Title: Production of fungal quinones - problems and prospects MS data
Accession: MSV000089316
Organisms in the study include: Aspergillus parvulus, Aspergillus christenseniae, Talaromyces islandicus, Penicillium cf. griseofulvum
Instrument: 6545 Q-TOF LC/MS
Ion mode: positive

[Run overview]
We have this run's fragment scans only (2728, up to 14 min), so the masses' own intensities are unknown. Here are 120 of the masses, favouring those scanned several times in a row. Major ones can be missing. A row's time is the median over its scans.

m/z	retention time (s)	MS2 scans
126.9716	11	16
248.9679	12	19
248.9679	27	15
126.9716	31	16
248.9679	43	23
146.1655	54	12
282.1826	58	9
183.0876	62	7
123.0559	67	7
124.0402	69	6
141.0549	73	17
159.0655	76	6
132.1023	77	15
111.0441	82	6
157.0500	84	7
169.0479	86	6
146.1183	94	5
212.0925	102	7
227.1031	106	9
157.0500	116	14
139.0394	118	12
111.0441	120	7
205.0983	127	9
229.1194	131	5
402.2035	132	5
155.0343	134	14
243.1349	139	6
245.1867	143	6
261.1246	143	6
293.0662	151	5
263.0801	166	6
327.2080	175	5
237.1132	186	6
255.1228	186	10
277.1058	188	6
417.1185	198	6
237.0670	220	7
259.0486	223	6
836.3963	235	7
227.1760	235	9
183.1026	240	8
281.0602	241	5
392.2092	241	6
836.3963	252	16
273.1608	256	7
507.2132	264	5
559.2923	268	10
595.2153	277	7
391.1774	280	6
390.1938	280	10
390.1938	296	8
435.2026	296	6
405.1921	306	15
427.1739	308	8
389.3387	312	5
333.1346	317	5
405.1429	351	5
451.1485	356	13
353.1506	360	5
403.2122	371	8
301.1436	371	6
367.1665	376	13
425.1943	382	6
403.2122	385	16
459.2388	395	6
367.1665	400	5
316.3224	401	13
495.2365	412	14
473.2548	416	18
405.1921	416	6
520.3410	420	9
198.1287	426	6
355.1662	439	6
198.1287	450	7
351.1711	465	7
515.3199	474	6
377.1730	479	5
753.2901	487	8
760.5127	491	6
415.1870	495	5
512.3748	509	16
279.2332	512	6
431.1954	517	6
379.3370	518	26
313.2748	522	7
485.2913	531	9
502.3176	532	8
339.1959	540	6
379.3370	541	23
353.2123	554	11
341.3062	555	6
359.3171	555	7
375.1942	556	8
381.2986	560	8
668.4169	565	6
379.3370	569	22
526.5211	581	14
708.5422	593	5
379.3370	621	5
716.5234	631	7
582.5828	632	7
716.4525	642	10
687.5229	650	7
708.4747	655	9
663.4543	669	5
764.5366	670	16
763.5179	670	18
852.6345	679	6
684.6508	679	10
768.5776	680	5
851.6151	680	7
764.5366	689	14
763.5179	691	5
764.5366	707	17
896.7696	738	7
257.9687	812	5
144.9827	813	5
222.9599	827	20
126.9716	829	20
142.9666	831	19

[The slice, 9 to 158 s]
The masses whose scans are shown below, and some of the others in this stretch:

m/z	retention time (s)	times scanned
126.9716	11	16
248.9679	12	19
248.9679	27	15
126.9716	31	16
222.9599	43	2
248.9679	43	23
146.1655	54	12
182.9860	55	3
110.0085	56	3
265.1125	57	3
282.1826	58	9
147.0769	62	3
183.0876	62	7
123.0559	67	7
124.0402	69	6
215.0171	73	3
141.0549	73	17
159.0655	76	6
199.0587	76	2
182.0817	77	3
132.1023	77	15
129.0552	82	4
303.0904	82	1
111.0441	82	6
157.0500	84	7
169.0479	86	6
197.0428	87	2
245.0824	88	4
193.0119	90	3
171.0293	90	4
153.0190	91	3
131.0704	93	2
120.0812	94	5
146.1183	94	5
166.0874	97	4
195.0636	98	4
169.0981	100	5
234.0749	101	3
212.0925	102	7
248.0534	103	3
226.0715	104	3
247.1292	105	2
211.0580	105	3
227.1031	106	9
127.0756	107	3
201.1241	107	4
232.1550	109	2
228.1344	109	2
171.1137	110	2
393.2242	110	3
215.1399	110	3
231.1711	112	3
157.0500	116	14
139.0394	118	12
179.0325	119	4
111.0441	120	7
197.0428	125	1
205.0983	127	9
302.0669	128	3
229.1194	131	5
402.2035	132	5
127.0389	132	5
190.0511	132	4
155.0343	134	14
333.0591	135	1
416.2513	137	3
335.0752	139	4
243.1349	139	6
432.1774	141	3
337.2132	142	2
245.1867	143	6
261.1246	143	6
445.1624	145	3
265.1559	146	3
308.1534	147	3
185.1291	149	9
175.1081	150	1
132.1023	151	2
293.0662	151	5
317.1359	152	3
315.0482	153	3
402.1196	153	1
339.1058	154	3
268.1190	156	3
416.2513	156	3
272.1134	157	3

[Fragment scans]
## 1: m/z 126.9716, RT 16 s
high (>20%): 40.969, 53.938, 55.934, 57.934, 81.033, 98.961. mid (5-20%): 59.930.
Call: Likely inorganic or metal-containing ion.

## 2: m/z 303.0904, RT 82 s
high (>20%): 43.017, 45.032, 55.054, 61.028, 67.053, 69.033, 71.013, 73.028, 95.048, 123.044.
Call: Fragments with one fitting formula: 123.044 C7H7O2+, 73.028 C3H5O2+, 71.013 C3H3O2+, 67.053 C5H7+, 61.028 C2H5O2+, 55.054 C4H7+, 45.032 C2H5O+, 43.017 C2H3O+. Candidate ion formulas, none certain: C16H16ClN2O2+ 0.47.

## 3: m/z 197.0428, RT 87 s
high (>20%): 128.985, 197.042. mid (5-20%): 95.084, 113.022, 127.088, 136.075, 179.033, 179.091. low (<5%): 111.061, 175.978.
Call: Best ion formula, uncertain: C7H10NaO5+. This ion alone may not settle the call.

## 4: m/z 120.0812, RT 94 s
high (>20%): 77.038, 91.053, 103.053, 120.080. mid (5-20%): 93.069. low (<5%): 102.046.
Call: Composition C8H10N+; not identified further.
Fragment ions: 77.038 C6H5+ loss of C2H5N | 91.053 C7H7+ loss of CH3N | 93.069 C7H9+ loss of HCN | 103.053 C8H7+ loss of NH3 | 120.080 precursor

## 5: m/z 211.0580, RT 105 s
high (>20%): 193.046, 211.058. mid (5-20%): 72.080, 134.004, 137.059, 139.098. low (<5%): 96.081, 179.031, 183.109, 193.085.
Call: Best ion formula, uncertain: C8H12NaO5+.
Fragment ions: 137.059 C8H9O2+ | 179.031 C7H8NaO4+ loss of CH4O | 193.046 C8H10NaO4+ loss of H2O | 211.058 precursor

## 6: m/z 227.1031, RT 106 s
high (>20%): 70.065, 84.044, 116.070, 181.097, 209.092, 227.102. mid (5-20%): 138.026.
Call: Neutral formula C10H14N2O4 ([M+H]+); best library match PyroGlu-Pro, SMILES O=C1CCC(C(=O)N2CCCC2C(=O)O)N1. Isomers are not excluded. Class: Carboxylic acids and derivatives.
Fragment ions: 70.065 C4H8N+ pyrrolinium (proline/pyrrolidine immonium) | 84.044 C4H6NO+ from *C1CCC(=O)N1 | 116.070 C5H10NO2+ | 181.097 C9H13N2O2+ loss of CH2O2 | 209.092 C10H13N2O3+ loss of H2O | 227.102 precursor

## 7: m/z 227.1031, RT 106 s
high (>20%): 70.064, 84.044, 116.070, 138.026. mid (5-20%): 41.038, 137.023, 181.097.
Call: Tentative: PyroGlu-Pro (C10H14N2O4, [M+H]+), C1(C(=O)N2CCCC2C(=O)O)CCC(=O)N1, or a close isomer. Compound class: Carboxylic acids and derivatives.
Fragment ions: 70.064 C4H8N+ | 84.044 C4H6NO+ | 116.070 C5H10NO2+ | 181.097 C9H13N2O2+ loss of CH2O2

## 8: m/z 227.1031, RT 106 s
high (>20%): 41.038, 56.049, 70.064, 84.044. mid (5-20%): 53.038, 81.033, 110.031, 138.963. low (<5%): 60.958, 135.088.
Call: Likely formula C10H14N2O4 ([M+H]+, ion C10H15N2O4+). Class: Carboxylic acids and derivatives.
Fragment ions: 41.038 C3H5+ | 53.038 C4H5+ | 56.049 C3H6N+ | 70.064 C4H8N+ | 81.033 C5H5O+ | 84.044 C4H6NO+
Possible structures for C10H14N2O4 [M+H]+ (probability): Cyclo(Pro-Glu), O=C(O)CCC1NC(=O)C2CCCN2C1=O, p=0.42 | something else, p=0.58

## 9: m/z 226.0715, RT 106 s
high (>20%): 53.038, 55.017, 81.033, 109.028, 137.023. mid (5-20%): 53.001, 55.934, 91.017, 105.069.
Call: Composition C10H12NO5+; not identified further.
Fragment ions: 53.001 C3HO+ | 53.038 C4H5+ | 55.017 C3H3O+ | 81.033 C5H5O+ | 105.069 C8H9+ | 109.028 C6H5O2+ | 137.023 C7H5O3+ loss of C3H7NO2

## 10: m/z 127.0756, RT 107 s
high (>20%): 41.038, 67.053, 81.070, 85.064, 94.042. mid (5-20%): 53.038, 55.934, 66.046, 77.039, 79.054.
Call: Likely formula C7H10O2 ([M+H]+, ion C7H11O2+).
Fragment ions: 41.038 C3H5+ loss of C4H6O2 | 53.038 C4H5+ loss of C3H6O2 | 67.053 C5H7+ loss of C2H4O2 | 77.039 C6H5+ | 79.054 C6H7+ loss of CH4O2 | 81.070 C6H9+ loss of CH2O2 | 85.064 C5H9O+ loss of C2H2O | 94.042 C6H6O+•

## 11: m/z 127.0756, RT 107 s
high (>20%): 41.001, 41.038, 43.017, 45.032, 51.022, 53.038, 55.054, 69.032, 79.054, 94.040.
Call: Likely formula C7H10O2 ([M+H]+, ion C7H11O2+). Class: Organooxygen compounds.
Fragment ions: 41.001 C2HO+ loss of C5H10O | 41.038 C3H5+ loss of C4H6O2 | 43.017 C2H3O+ loss of C5H8O | 45.032 C2H5O+ loss of C5H6O | 51.022 C4H3+ loss of C3H8O2 | 53.038 C4H5+ loss of C3H6O2 | 55.054 C4H7+ loss of C3H4O2 | 79.054 C6H7+ loss of CH4O2 | 94.040 C6H6O+•
Possible structures for C7H10O2 [M+H]+ (probability): 3-hydroxy-2,4-dimethylcyclopent-2-en-1-one, CC1=C(O)C(C)CC1=O, p=0.15 | 2,2,5-trimethylfuran-3-one, CC1=CC(=O)C(C)(C)O1, p=0.07 | 3-hydroxy-5-methylcyclohex-2-en-1-one, CC1CC(=O)C=C(O)C1, p=0.07 | CC1(C)CC(O)=CC1=O (in silico), p=0.06 | 3,4-Dimethyl-1,2-cyclopentanedione, CC1CC(=O)C(=O)C1C, p=0.05 | something else, p=0.60

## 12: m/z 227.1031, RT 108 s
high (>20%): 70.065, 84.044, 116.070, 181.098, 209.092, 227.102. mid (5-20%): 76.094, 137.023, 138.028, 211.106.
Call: Tentative: PyroGlu-Pro (C10H14N2O4, [M+H]+), O=C1CCC(C(=O)N2CCCC2C(=O)O)N1, or a close isomer. Compound class: Carboxylic acids and derivatives.
Fragment ions: 70.065 C4H8N+ | 84.044 C4H6NO+ | 116.070 C5H10NO2+ | 181.098 C9H13N2O2+ loss of CH2O2 | 209.092 C10H13N2O3+ loss of H2O | 227.102 precursor

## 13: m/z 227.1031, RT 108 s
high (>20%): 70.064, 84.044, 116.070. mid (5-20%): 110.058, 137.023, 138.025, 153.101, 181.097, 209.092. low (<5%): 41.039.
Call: Putatively PyroGlu-Pro (C10H14N2O4, [M+H]+): O=C1CCC(C(=O)N2CCCC2C(=O)O)N1. Belongs to Organic acids and derivatives > Carboxylic acids and derivatives.
Fragment ions: 70.064 C4H8N+ pyrrolinium (proline/pyrrolidine immonium) | 84.044 C4H6NO+ from *C1CCC(=O)N1 | 116.070 C5H10NO2+ | 181.097 C9H13N2O2+ loss of CH2O2 | 209.092 C10H13N2O3+ loss of H2O

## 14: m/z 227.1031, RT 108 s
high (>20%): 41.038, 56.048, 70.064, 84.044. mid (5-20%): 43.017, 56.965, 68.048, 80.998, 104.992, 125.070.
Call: Likely formula C10H14N2O4 ([M+H]+, ion C10H15N2O4+). Class: Carboxylic acids and derivatives.
Fragment ions: 41.038 C3H5+ | 43.017 C2H3O+ | 56.048 C3H6N+ | 68.048 C4H6N+ | 70.064 C4H8N+ | 84.044 C4H6NO+ | 125.070 C6H9N2O+
Possible structures for C10H14N2O4 [M+H]+ (probability): Cyclo(Pro-Glu), O=C(O)CCC1NC(=O)C2CCCN2C1=O, p=0.42 | something else, p=0.58

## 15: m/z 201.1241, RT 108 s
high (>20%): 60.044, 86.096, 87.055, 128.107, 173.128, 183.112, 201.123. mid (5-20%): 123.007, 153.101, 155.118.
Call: Composition C9H17N2O3+; not identified further. Class: Carboxylic acids and derivatives. Possibly formed in the source.
Fragment ions: 60.044 C2H6NO+ | 86.096 C5H12N+ | 87.055 C3H7N2O+ | 128.107 C7H14NO+ loss of C2H3NO2 | 153.101 C8H13N2O+ loss of CH4O2 | 155.118 C8H15N2O+ loss of CH2O2 | 173.128 C8H17N2O2+ loss of CO | 183.112 C9H15N2O2+ loss of H2O | 201.123 precursor

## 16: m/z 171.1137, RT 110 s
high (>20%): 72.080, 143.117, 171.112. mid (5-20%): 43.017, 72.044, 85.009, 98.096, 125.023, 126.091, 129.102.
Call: Composition C8H15N2O2+; not identified further. Class: Carboxylic acids and derivatives.
Fragment ions: 43.017 C2H3O+ | 72.044 C3H6NO+ loss of C5H9NO | 72.080 C4H10N+ loss of C4H5NO2 | 98.096 C6H12N+ loss of C2H3NO2 | 126.091 C7H12NO+ loss of CH3NO | 129.102 C6H13N2O+ loss of C2H2O | 143.117 C7H15N2O+ loss of CO | 171.112 precursor

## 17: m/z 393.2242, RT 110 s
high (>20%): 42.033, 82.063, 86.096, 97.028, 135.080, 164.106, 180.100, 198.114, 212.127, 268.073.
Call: Likely formula C17H32N2O8 ([M+H]+, ion C17H33N2O8+). This scan alone may not settle the call.
Fragment ions: 42.033 C2H4N+ | 86.096 C5H12N+ | 97.028 C5H5O2+ | 135.080 C9H11O+ | 164.106 C10H14NO+ | 180.100 C10H14NO2+ | 198.114 C13H14N2+• | 212.127 C11H18NO3+

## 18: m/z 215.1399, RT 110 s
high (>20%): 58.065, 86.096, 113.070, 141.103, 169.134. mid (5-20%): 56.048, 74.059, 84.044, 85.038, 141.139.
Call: Likely formula C10H18N2O3 ([M+H]+, ion C10H19N2O3+).
Fragment ions: 58.065 C3H8N+ | 74.059 C3H8NO+ | 84.044 C4H6NO+ | 85.038 C3H5N2O+ | 86.096 C5H12N+ | 113.070 C5H9N2O+ | 141.103 C7H13N2O+ loss of C3H6O2 | 141.139 C8H17N2+ loss of C2H2O3 | 169.134 C9H17N2O+ loss of CH2O2

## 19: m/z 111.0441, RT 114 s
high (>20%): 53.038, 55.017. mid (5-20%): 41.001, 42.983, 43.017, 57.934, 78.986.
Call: Likely formula C6H6O2 ([M+H]+, ion C6H7O2+).
Fragment ions: 41.001 C2HO+ loss of C4H6O | 43.017 C2H3O+ loss of C4H4O | 53.038 C4H5+ loss of C2H2O2 | 55.017 C3H3O+ loss of C3H4O
Possible structures for C6H6O2 [M+H]+ (probability): 2-Acetylfuran, CC(=O)c1ccco1, p=0.24 | something else, p=0.76

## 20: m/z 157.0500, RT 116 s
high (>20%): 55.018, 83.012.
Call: Likely formula C7H8O4 ([M+H]+, ion C7H9O4+).
Fragment ions: 55.018 C3H3O+ | 83.012 C4H3O2+ loss of C3H6O2

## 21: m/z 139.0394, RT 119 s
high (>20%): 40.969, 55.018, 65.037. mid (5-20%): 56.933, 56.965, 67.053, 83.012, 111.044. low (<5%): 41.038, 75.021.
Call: Composition C7H7O3+; not identified further. This scan alone may not settle the call.
Fragment ions: 41.038 C3H5+ loss of C4H2O3 | 55.018 C3H3O+ loss of C4H4O2 | 67.053 C5H7+ loss of C2O3 | 83.012 C4H3O2+ loss of C3H4O | 111.044 C6H7O2+ loss of CO
Possible structures for C7H8O4 [M+H-H2O]+ (probability): 4,7-dioxohept-5-enoic acid, O=CC=CC(=O)CCC(=O)O, p=0.15 | Deoxypatulinic acid, O=C(O)CC1=COCCC1=O, p=0.03 | something else, p=0.82

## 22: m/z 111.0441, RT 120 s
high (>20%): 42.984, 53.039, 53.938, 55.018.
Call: Likely formula C6H6O2 ([M+H]+, ion C6H7O2+). Some main peaks are unassigned, so the spectrum may be mixed.

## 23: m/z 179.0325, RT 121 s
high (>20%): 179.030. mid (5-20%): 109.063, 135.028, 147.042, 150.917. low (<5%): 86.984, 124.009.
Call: Comes out with scan 20, and together they fit one molecule, C7H8O4, as [M+H]+ there and [M+Na]+ here. So this ion is probably C7H8NaO4+.

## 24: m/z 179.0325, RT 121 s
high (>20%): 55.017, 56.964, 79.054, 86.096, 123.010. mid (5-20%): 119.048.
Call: Appears at about the same time as scan 20, and the two masses fit one molecule, C7H8O4, as [M+H]+ there and [M+Na]+ here. From this scan alone: Fragments with one fitting formula: 79.054 C6H7+, 55.017 C3H3O+.

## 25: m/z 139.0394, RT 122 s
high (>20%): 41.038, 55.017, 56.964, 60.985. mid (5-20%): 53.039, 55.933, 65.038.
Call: Best ion formula, uncertain: C7H7O3+. Some main peaks are unassigned, so the spectrum may be mixed.

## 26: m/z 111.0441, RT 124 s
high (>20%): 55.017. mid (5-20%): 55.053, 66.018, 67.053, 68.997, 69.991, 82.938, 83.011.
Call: Best ion formula, uncertain: C6H7O2+.
Fragment ions: 55.017 C3H3O+ loss of C3H4O | 55.053 C4H7+ loss of C2O2 | 67.053 C5H7+ loss of CO2 | 68.997 C3HO2+ loss of C3H6
Possible structures for C6H8O3 [M+H-H2O]+ (probability): 3,4-dihydro-2H-pyran-5-carboxylic acid, O=C(O)C1=COCCC1, p=0.06 | O=C1CCOC=C1CO (in silico), p=0.06 | something else, p=0.88

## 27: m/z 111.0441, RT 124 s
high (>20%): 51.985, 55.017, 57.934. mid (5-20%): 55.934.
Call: Best ion formula, uncertain: C6H7O2+. Some main peaks are unassigned, so the spectrum may be mixed.

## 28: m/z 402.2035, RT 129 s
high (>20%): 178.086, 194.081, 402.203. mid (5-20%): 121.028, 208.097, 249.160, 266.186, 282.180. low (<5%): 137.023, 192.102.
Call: Best ion formula, uncertain: C21H28N3O5+. Class: Benzene and substituted derivatives.
Fragment ions: 121.028 C7H5O2+ | 137.023 C7H5O3+ | 178.086 C10H12NO2+ | 192.102 C11H14NO2+ | 194.081 C10H12NO3+ | 208.097 C11H14NO3+ | 249.160 C14H21N2O2+ | 266.186 C14H24N3O2+ | 282.180 C14H24N3O3+ | 402.203 precursor

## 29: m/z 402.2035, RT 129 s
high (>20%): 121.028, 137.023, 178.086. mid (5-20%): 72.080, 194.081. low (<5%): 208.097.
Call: Best ion formula, uncertain: C21H28N3O5+. Class: Benzene and substituted derivatives.
Fragment ions: 72.080 C4H10N+ | 121.028 C7H5O2+ | 137.023 C7H5O3+ | 178.086 C10H12NO2+ | 194.081 C10H12NO3+ | 208.097 C11H14NO3+

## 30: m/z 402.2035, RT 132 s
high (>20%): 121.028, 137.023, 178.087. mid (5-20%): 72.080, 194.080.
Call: Best ion formula, uncertain: C21H28N3O5+. Class: Benzene and substituted derivatives.
Fragment ions: 72.080 C4H10N+ | 121.028 C7H5O2+ | 137.023 C7H5O3+ | 178.087 C10H12NO2+ | 194.080 C10H12NO3+

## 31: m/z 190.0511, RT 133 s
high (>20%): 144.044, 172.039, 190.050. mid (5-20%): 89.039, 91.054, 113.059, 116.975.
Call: Likely Kynurenic acid, O=C(O)c1cc(=O)c2ccccc2[nH]1 (C10H7NO3, [M+H]+).
Fragment ions: 89.039 C7H5+ | 91.054 C7H7+ loss of C3HNO3 | 144.044 C9H6NO+ loss of CH2O2 | 172.039 C10H6NO2+ loss of H2O | 190.050 precursor
Possible structures for C10H7NO3 [M+H]+ (probability): Kynurenic acid, O=C(O)c1cc(=O)c2ccccc2[nH]1, p=0.76 | 8-hydroxy-2-quinolinecarboxylic acid, O=C(O)c1ccc2cccc(O)c2n1, p=0.04 | something else, p=0.20

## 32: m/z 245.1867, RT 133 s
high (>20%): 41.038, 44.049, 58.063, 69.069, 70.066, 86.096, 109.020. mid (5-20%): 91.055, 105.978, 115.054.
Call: Likely formula C12H24N2O3 ([M+H]+, ion C12H25N2O3+). Class: Carboxylic acids and derivatives.
Fragment ions: 41.038 C3H5+ | 44.049 C2H6N+ | 69.069 C5H9+ | 70.066 C4H8N+ | 86.096 C5H12N+ | 91.055 C7H7+ | 115.054 C9H7+

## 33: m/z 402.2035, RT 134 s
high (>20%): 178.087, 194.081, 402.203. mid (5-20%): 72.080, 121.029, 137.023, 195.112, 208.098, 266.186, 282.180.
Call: Best ion formula, uncertain: C21H28N3O5+. Class: Benzene and substituted derivatives.
Fragment ions: 72.080 C4H10N+ | 121.029 C7H5O2+ | 137.023 C7H5O3+ | 178.087 C10H12NO2+ | 194.081 C10H12NO3+ | 195.112 C10H15N2O2+ | 208.098 C14H12N2+• | 266.186 C14H24N3O2+ | 282.180 C14H24N3O3+ | 402.203 precursor

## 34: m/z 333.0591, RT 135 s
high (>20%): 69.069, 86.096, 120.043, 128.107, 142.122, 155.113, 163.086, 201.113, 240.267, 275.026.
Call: Fragments with one fitting formula: 128.107 C7H14NO+, 86.096 C5H12N+, 69.069 C5H9+. Often a marker: 86.096 (leucine or isoleucine immonium); isomers are possible.

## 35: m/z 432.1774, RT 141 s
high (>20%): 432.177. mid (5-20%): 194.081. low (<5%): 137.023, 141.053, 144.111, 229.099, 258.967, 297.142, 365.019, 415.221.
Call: Best ion formula, uncertain: C21H26N3O7+. This scan alone may not settle the call.
Fragment ions: 137.023 C7H5O3+ | 194.081 C10H12NO3+ | 229.099 C18H13+ | 297.142 C14H21N2O5+ | 432.177 precursor

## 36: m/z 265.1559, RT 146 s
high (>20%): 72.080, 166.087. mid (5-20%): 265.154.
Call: Likely Valylphenylalanine, CC(C)C(N)C(=O)NC(Cc1ccccc1)C(=O)O or a close isomer (C14H20N2O3, [M+H]+). Class: Carboxylic acids and derivatives.
Fragment ions: 72.080 C4H10N+ | 166.087 C9H12NO2+ loss of C5H9NO | 265.154 precursor

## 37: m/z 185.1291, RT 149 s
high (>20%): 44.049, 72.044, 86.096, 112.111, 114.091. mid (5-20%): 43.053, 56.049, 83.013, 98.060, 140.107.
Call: Composition C9H17N2O2+; not identified further. Class: Carboxylic acids and derivatives.
Fragment ions: 43.053 C3H7+ | 44.049 C2H6N+ | 56.049 C3H6N+ | 72.044 C3H6NO+ | 83.013 C4H3O2+ | 86.096 C5H12N+ loss of C4H5NO2 | 98.060 C5H8NO+ loss of C4H9NO | 112.111 C7H14N+ loss of C2H3NO2 | 114.091 C6H12NO+ loss of C3H5NO | 140.107 C8H14NO+ loss of CH3NO

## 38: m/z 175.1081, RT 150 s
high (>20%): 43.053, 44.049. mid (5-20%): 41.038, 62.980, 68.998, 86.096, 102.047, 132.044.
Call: Likely formula C7H14N2O3 ([M+H]+, ion C7H15N2O3+). Class: Carboxylic acids and derivatives.
Fragment ions: 41.038 C3H5+ | 43.053 C3H7+ | 44.049 C2H6N+ | 86.096 C5H12N+ loss of C2H3NO3
Possible structures for C7H14N2O3 [M+H]+ (probability): CC(C)CC(NC(N)=O)C(=O)O, p=0.12 | carbamoyl (2S)-2-amino-4-methylpentanoate, CC(C)CC(N)C(=O)OC(N)=O, p=0.06 | something else, p=0.82

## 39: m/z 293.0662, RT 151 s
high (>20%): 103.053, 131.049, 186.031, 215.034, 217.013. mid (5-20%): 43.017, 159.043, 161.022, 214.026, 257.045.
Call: Likely formula C14H12O7 ([M+H]+, ion C14H13O7+).
Fragment ions: 43.017 C2H3O+ | 103.053 C8H7+ | 131.049 C9H7O+ | 159.043 C10H7O2+ | 161.022 C9H5O3+ | 186.031 C11H6O3+• | 215.034 C12H7O4+ loss of C2H6O3
Possible structures for C14H12O7 [M+H]+ (probability): CC(=O)CC(O)c1coc2cc(O)cc(C(=O)O)c2c1=O, p=0.23 | 3,4,5-triacetylphthalic acid, CC(=O)c1cc(C(=O)O)c(C(=O)O)c(C(C)=O)c1C(C)=O, p=0.03 | something else, p=0.74

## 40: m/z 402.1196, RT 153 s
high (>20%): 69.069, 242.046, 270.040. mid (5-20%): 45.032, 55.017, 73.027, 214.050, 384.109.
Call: Formula only (level 4): C20H19NO8, [M+H]+.
Fragment ions: 45.032 C2H5O+ | 55.017 C3H3O+ | 69.069 C5H9+ | 73.027 C3H5O2+ | 214.050 C12H8NO3+ | 242.046 C13H8NO4+ | 270.040 C14H8NO5+ | 384.109 C20H18NO7+ loss of H2O

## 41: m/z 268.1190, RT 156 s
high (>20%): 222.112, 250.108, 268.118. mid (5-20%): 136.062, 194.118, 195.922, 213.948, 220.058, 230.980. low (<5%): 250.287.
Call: Best ion formula, uncertain: C13H18NO5+. This scan alone may not settle the call.

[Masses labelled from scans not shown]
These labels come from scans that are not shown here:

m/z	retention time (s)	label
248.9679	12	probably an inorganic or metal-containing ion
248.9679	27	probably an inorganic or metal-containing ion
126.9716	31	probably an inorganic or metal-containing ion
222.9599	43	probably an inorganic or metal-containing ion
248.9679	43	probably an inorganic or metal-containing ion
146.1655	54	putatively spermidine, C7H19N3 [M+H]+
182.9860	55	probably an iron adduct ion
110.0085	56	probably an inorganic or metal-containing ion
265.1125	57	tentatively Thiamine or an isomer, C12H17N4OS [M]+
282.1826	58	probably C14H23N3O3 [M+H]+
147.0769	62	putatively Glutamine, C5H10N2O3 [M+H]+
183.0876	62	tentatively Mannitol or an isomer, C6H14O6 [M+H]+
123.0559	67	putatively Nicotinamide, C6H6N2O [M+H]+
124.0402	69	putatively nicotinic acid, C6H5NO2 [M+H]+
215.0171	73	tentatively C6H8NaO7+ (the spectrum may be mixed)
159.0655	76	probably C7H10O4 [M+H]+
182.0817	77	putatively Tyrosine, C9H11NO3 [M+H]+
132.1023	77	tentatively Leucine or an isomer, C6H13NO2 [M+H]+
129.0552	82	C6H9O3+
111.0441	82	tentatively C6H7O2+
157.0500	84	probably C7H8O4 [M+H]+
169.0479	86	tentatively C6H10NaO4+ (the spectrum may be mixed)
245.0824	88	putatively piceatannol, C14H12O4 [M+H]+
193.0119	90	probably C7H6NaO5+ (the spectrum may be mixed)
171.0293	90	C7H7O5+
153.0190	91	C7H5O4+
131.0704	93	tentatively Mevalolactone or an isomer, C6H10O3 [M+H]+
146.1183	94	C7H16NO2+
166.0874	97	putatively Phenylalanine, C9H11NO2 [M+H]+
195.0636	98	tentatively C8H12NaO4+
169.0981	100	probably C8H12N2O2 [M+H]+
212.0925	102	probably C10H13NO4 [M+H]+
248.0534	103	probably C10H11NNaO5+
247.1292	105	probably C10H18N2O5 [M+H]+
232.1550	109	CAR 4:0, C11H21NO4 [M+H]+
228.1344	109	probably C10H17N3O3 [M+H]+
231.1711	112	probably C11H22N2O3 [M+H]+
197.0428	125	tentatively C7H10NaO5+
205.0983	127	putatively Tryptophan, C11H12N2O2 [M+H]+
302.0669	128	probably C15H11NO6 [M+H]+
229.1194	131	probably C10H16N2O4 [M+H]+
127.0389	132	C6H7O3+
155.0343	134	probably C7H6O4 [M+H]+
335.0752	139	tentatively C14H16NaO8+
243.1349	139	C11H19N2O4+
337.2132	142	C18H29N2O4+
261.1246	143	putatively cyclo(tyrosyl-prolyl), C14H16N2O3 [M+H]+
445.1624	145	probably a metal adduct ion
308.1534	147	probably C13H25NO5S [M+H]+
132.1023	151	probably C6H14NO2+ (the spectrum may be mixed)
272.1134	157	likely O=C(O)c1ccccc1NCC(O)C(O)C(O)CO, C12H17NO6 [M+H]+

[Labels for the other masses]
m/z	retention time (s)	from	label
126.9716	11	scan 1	probably an inorganic or metal-containing ion
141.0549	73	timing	probably [M+H-H2O]+ of the molecule that gives 159.0655 (C7H10O4)
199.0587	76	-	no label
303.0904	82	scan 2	no label
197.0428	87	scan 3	tentatively C7H10NaO5+
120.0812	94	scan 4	C8H10N+
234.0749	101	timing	probably [M+Na]+ of the molecule that gives 212.0925 (C10H13NO4)
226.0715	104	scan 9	C10H12NO5+
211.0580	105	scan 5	tentatively C8H12NaO5+
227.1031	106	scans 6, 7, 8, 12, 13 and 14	putatively PyroGlu-Pro, C10H14N2O4 [M+H]+
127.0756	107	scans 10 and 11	probably C7H10O2 [M+H]+
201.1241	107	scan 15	C9H17N2O3+
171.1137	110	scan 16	C8H15N2O2+
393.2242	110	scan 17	probably C17H32N2O8 [M+H]+
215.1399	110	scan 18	probably C10H18N2O3 [M+H]+
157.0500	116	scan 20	probably C7H8O4 [M+H]+
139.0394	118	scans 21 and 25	probably C7H7O3+
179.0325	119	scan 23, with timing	probably [M+Na]+ of the molecule that gives 157.0500 (C7H8O4)
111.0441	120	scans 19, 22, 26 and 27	probably C6H6O2 [M+H]+
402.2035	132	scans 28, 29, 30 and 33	tentatively C21H28N3O5+
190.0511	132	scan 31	likely Kynurenic acid, C10H7NO3 [M+H]+
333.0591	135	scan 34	no label
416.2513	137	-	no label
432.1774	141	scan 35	tentatively C21H26N3O7+
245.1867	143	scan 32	probably C12H24N2O3 [M+H]+
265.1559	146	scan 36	likely Valylphenylalanine or an isomer, C14H20N2O3 [M+H]+
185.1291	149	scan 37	C9H17N2O2+
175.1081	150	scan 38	probably C7H14N2O3 [M+H]+
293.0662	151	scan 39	probably C14H12O7 [M+H]+
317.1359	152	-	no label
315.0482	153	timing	probably [M+Na]+ of the molecule that gives 293.0662 (C14H12O7)
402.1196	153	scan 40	probably C20H19NO8 [M+H]+
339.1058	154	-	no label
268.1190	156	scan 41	tentatively C13H18NO5+
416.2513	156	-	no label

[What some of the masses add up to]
- At 76 s, 2 masses probably come from one molecule, C7H10O4: 159.0655 [M+H]+ and 141.0549 [M+H-H2O]+.
- At 102 s, 2 masses probably come from one molecule, C10H13NO4: 212.0925 [M+H]+ and 234.0749 [M+Na]+.
- At 116 s, 2 masses probably come from one molecule, C7H8O4: 157.0500 [M+H]+ and 179.0325 [M+Na]+.
- At 151 s, 2 masses probably come from one molecule, C14H12O7: 293.0662 [M+H]+ and 315.0482 [M+Na]+.